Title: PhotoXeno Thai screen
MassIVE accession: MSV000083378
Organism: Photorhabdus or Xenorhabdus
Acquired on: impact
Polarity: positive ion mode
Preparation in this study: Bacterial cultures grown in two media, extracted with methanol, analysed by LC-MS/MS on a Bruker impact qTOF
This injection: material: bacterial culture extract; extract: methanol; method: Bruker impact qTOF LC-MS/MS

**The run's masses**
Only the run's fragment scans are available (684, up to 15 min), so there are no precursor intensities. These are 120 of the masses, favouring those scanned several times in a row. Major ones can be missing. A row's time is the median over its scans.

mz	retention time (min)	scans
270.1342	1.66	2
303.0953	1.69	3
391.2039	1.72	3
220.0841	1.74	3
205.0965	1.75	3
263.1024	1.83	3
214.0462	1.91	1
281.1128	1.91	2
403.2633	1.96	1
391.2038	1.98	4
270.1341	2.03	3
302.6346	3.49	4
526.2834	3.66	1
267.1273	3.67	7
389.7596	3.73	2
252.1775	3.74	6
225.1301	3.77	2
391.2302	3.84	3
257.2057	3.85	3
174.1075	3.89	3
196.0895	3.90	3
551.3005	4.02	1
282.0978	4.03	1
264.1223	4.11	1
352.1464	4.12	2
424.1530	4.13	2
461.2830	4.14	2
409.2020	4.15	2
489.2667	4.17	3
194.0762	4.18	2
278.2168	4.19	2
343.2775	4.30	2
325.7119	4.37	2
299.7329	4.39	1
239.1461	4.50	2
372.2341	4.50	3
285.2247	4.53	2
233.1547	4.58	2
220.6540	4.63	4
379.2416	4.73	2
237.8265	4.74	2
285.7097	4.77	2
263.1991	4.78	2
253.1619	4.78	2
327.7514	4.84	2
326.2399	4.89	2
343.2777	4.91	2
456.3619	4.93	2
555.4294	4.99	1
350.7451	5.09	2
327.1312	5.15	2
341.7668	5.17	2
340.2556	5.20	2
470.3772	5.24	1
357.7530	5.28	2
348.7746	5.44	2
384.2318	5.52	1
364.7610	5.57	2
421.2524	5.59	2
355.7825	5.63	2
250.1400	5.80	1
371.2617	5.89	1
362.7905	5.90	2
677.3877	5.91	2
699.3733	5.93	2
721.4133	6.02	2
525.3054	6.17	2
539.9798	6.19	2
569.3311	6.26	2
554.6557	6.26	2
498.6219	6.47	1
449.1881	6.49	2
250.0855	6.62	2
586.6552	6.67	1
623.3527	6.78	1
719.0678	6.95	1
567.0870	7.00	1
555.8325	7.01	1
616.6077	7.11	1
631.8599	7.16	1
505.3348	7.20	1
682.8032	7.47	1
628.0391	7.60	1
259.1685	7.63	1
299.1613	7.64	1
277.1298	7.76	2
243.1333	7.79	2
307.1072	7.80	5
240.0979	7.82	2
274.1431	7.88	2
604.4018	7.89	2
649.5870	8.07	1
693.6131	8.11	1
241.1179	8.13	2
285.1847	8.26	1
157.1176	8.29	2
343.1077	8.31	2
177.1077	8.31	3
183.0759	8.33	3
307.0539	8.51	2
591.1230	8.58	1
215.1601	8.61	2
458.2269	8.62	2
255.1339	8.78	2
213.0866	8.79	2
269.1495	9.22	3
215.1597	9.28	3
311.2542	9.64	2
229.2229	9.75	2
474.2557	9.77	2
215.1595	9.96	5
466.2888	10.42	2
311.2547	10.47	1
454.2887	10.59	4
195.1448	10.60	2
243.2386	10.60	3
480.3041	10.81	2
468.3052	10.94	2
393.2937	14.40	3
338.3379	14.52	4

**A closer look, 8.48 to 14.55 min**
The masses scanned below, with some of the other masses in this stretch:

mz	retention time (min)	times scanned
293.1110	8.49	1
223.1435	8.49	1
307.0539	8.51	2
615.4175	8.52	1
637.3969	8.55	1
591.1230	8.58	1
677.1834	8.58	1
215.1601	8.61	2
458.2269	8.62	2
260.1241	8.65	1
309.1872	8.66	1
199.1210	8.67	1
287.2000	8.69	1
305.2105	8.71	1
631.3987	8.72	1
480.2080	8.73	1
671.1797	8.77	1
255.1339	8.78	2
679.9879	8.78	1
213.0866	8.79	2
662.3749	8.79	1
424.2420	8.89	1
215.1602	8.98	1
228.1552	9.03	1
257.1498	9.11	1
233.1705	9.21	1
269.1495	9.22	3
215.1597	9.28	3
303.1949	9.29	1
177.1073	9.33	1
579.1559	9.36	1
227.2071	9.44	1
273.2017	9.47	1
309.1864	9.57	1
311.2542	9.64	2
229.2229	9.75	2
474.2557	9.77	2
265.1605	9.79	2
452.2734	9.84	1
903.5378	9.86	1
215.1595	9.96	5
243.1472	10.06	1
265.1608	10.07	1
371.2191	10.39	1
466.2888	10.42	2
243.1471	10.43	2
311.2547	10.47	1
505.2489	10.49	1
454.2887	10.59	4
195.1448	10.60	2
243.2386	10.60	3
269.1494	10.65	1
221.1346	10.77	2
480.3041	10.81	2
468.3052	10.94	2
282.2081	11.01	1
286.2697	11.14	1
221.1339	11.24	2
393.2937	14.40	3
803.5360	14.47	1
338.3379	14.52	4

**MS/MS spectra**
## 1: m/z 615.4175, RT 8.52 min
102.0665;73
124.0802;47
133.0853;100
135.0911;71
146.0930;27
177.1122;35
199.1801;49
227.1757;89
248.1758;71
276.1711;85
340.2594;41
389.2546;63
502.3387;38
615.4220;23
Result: Tentatively GameXPeptide F, CC(C)CC1NC(=O)C(Cc2ccc(N)cc2)NC(=O)C(CC(C)C)NC(=O)C(CC(C)C)NC(=O)C(CC(C)C)NC1=O or a related isomer (C33H54N6O5, [M+H]+). Likely class: Carboxylic acids and derivatives. A better scan would help confirm this.
Peaks:
- m/z 102.0665 C3H8N3O+
- m/z 135.0911 C8H11N2+
- m/z 199.1801 C11H23N2O+
- m/z 248.1758 C14H22N3O+
- m/z 389.2546 C21H33N4O3+
- m/z 615.4220 C33H55N6O5+ precursor

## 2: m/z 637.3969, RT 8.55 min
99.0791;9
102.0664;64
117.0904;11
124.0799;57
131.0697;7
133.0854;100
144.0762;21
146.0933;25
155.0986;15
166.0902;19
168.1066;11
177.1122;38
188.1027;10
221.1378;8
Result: Appears at about the same time as scan 1, and the two masses fit one molecule, C33H54N6O5, as [M+H]+ there and [M+Na]+ here. The ion is then C33H54N6NaO5+.
Peaks:
- m/z 99.0791 C6H11O+
- m/z 102.0664 C3H8N3O+
- m/z 117.0904 C6H13O2+
- m/z 131.0697 C6H11O3+

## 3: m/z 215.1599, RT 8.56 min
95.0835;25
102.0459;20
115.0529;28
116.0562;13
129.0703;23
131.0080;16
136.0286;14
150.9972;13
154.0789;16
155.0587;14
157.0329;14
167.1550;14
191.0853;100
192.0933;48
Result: Fragments with one fitting formula: 167.1550 C10H19N2+. No confident formula. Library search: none.

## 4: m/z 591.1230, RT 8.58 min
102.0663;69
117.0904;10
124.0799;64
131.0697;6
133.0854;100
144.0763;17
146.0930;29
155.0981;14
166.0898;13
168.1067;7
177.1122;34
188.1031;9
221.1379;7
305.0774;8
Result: Ion formula C32H24NaO10+; adduct and structure open.

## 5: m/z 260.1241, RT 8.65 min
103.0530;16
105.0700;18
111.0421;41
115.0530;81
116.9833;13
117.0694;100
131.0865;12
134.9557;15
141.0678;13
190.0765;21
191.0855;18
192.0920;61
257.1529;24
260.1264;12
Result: Ion formula probably C15H18NO3+. A better scan would help confirm this.
Peaks:
- m/z 103.0530 C8H7+
- m/z 105.0700 C8H9+
- m/z 111.0421 C6H7O2+
- m/z 115.0530 C9H7+
- m/z 117.0694 C9H9+
- m/z 131.0865 C10H11+
- m/z 141.0678 C11H9+
- m/z 260.1264 C15H18NO3+ precursor

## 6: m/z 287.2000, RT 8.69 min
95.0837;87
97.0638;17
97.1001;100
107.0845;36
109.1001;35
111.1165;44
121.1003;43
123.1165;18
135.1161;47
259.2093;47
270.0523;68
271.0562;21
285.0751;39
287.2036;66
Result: Fragments with one fitting formula: 111.1165 C8H15+, 97.1001 C7H13+. No confident formula. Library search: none.

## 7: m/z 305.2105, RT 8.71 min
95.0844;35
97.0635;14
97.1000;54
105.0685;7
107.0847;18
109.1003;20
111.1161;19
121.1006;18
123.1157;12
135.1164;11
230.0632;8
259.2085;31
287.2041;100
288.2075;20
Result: Ion formula probably C19H29O3+. A better scan would help confirm this.
Peaks:
- m/z 95.0844 C7H11+
- m/z 97.0635 C6H9O+
- m/z 97.1000 C7H13+
- m/z 105.0685 C8H9+
- m/z 107.0847 C8H11+
- m/z 109.1003 C8H13+
- m/z 111.1161 C8H15+
- m/z 121.1006 C9H13+
- m/z 123.1157 C9H15+
- m/z 135.1164 C10H15+

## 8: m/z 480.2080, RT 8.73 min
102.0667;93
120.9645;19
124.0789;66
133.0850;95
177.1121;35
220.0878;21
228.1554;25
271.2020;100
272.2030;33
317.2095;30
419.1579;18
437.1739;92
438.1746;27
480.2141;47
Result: Ion formula probably C22H36NNaO7P+. Another ion of the same compound would help confirm this.
Peaks:
- m/z 419.1579 C20H29NaO6P+ (loss of C2H7NO)
- m/z 480.2141 C22H36NNaO7P+ precursor

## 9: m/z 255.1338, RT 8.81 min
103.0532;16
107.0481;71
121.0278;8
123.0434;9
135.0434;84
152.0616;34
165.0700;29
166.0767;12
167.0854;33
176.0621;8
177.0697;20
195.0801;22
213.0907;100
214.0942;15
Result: Ranked ion formulas (unconfirmed): C17H19O2+, score 0.40. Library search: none.

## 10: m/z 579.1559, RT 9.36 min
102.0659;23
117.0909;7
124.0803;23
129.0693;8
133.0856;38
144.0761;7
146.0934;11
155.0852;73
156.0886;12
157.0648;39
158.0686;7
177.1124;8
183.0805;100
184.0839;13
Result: Ion formula probably C30H31N2O6S2+.
Peaks:
- m/z 117.0909 C6H13O2+
- m/z 129.0693 C10H9+
- m/z 155.0852 C12H11+
- m/z 157.0648 C11H9O+

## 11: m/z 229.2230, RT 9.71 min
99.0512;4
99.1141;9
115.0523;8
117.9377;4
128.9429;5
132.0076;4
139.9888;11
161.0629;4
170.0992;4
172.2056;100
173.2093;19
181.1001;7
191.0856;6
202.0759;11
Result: Ion C13H29N2O+, likely [M+H]+ of C13H28N2O; structure open. A better scan would help confirm this.
Structure candidates for C13H28N2O [M+H]+, most likely first:
- 2-amino-N-undecylacetamide, CCCCCCCCCCCNC(=O)CN 0.39
- not listed 0.61
Peaks:
- m/z 172.2056 C11H26N+ (loss of C2H3NO)

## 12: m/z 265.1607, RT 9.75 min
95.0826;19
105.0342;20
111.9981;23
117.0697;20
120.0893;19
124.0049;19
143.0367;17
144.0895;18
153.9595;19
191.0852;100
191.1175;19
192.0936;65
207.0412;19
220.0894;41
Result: No confident formula. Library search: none.

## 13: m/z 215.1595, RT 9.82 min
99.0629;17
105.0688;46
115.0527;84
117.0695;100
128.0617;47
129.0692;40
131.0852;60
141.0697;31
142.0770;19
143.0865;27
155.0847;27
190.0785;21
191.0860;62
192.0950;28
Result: No confident formula. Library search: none.

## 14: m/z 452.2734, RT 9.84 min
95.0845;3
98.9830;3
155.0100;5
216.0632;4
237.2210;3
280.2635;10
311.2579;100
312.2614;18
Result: lysophosphatidylethanolamine; LPE 16:1; C21H42NO7P; [M+H]+. The chain is known only by its carbons and double bonds.
Peaks:
- m/z 280.2635 C18H34NO+
- m/z 311.2579 C19H35O3+

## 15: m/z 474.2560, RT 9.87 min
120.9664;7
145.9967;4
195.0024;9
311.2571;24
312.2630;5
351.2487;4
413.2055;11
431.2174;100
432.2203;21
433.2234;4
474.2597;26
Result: Appears at about the same time as scan 14, and the two masses fit one molecule, C21H42NO7P, as [M+H]+ there and [M+Na]+ here. A weak lead: LPE 16:1, C21H42NO7P, [M+Na]+.
Peaks:
- m/z 120.9664 C2H2O4P+
- m/z 145.9967 C2H6NNaO3P+
- m/z 351.2487 C19H36NaO4+
- m/z 413.2055 C19H35NaO6P+ (loss of C2H7NO)
- m/z 431.2174 C19H37NaO7P+ (loss of C2H5N)
- m/z 474.2597 C21H42NNaO7P+ precursor

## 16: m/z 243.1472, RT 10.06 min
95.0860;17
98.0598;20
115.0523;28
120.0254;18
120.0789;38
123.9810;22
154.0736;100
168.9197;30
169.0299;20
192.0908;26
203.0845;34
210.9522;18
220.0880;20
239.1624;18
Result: Fragments with one fitting formula: 95.0860 C7H11+. No confident formula. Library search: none.

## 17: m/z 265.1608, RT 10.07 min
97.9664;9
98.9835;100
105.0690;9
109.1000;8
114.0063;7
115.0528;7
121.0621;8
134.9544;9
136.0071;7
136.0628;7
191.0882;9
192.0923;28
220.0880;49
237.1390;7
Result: No confident formula. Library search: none.

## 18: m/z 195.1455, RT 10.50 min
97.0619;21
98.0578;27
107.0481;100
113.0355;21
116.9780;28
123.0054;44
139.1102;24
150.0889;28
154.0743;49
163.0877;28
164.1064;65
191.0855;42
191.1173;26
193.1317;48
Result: Mass differences fit C2H7N to 150.0889. No confident formula. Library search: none.

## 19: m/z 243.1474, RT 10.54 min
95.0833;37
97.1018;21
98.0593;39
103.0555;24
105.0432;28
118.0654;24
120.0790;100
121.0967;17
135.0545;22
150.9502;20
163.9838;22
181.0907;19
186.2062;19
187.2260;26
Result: Fragments with one fitting formula: 97.1018 C7H13+. Ranked ion formulas (unconfirmed): C15H19N2O+, score 0.34. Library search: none.

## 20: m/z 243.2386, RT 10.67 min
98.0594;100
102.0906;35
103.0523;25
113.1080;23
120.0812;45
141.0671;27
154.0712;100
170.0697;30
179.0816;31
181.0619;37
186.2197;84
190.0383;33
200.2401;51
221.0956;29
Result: No confident formula. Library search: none.

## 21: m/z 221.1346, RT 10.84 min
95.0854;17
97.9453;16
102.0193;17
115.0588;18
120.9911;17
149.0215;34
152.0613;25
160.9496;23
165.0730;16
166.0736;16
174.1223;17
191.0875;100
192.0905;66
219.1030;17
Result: Mass differences fit C4H8 to 165.0730. No confident formula. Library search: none.

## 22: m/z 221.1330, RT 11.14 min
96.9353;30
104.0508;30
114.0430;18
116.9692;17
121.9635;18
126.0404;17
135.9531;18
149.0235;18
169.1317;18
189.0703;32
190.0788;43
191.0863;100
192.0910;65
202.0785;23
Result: Ranked ion formulas (unconfirmed): C17H17+, score 0.09. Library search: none.

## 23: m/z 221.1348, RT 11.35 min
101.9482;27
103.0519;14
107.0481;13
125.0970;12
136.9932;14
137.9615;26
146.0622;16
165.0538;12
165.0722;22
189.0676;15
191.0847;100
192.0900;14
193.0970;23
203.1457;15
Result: Mass differences fit C4H8 to 165.0722. No confident formula. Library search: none.

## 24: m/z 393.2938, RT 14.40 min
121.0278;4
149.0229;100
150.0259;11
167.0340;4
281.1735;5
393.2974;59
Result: Ion C22H42NaO4+, likely [M+Na]+ of C22H42O4; structure open.

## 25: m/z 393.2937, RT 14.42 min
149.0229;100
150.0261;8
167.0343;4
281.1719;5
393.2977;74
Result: Ion C22H42NaO4+, likely [M+Na]+ of C22H42O4; structure open.

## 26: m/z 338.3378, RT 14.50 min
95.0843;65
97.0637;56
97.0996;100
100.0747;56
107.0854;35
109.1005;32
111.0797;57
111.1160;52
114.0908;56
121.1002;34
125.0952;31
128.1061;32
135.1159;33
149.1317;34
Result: A weak lead: FA 22:1 amide, C22H43NO, [M+H]+.
Peaks:
- m/z 95.0843 C7H11+
- m/z 97.0637 C6H9O+
- m/z 97.0996 C7H13+
- m/z 100.0747 C5H10NO+
- m/z 107.0854 C8H11+
- m/z 109.1005 C8H13+
- m/z 111.0797 C7H11O+
- m/z 111.1160 C8H15+
- m/z 114.0908 C6H12NO+
- m/z 121.1002 C9H13+
- m/z 125.0952 C8H13O+
- m/z 128.1061 C7H14NO+
- m/z 135.1159 C10H15+
- m/z 149.1317 C11H17+

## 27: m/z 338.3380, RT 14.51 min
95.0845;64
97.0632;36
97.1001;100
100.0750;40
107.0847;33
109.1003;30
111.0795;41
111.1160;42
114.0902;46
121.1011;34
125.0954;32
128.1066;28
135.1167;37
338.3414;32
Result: A weak lead: FA 22:1 amide, C22H43NO, [M+H]+.
Peaks:
- m/z 95.0845 C7H11+
- m/z 97.0632 C6H9O+
- m/z 97.1001 C7H13+
- m/z 100.0750 C5H10NO+
- m/z 107.0847 C8H11+
- m/z 109.1003 C8H13+
- m/z 111.0795 C7H11O+
- m/z 111.1160 C8H15+
- m/z 114.0902 C6H12NO+
- m/z 121.1011 C9H13+
- m/z 125.0954 C8H13O+
- m/z 128.1066 C7H14NO+
- m/z 135.1167 C10H15+
- m/z 338.3414 C22H44NO+ precursor

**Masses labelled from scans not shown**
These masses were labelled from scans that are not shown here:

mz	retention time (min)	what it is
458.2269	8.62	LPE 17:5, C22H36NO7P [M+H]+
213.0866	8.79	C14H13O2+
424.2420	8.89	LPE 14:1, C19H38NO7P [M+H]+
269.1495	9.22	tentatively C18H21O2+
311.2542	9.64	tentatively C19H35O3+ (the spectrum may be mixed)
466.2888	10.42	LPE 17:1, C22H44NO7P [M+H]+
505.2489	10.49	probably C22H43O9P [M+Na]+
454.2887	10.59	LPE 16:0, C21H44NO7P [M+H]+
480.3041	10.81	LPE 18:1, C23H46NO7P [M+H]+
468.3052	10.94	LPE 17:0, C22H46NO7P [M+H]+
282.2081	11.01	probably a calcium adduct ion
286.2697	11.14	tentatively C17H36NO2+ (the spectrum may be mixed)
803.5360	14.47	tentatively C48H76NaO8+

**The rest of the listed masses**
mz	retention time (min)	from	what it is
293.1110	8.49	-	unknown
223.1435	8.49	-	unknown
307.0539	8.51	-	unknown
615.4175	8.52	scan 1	tentatively GameXPeptide F or an isomer, C33H54N6O5 [M+H]+
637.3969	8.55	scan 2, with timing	probably [M+Na]+ of the molecule that gives 615.4175 (tentatively GameXPeptide F or an isomer)
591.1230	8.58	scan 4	probably C32H24NaO10+
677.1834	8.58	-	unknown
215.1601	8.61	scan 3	unknown
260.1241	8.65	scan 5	tentatively C15H18NO3+
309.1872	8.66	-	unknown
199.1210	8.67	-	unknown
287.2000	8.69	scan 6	unknown
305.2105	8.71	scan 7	tentatively C19H29O3+
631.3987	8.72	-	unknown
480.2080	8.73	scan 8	tentatively C22H36NNaO7P+
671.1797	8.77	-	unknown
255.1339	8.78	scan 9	unknown
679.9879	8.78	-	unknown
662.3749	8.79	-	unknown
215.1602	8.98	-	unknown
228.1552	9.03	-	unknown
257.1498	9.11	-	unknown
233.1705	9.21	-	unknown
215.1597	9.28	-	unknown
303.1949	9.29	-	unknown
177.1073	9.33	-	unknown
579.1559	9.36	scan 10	tentatively C30H31N2O6S2+
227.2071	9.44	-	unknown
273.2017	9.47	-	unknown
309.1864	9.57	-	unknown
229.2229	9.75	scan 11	probably C13H28N2O [M+H]+
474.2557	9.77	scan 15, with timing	probably [M+Na]+ of the molecule that gives 452.2734 (LPE 16:1)
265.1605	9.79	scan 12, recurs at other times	unknown (perhaps background, or a peak's tail)
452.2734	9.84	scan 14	LPE 16:1, C21H42NO7P [M+H]+
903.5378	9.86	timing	probably [2M+H]+ of the molecule that gives 452.2734 (LPE 16:1)
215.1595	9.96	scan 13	unknown
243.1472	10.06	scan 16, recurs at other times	unknown (perhaps background, or a peak's tail)
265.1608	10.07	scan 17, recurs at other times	unknown (perhaps background, or a peak's tail)
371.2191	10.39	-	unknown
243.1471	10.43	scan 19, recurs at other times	unknown (perhaps background, or a peak's tail)
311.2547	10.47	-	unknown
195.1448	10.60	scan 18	unknown
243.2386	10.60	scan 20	unknown
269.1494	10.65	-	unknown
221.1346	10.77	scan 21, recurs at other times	unknown (perhaps background, or a peak's tail)
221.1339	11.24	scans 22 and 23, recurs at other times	unknown (perhaps background, or a peak's tail)
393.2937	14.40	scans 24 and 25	probably C22H42O4 [M+Na]+
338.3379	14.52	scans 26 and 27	tentatively FA 22:1 amide, C22H43NO [M+H]+, usually a lab contaminant

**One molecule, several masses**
- At 8.52 min, 2 masses probably come from one molecule, tentatively GameXPeptide F or an isomer (C33H54N6O5): 615.4175 [M+H]+ and 637.3969 [M+Na]+.
- At 9.84 min, 3 masses probably come from one molecule, LPE 16:1 (C21H42NO7P): 452.2734 [M+H]+, 474.2557 [M+Na]+ and 903.5378 [2M+H]+.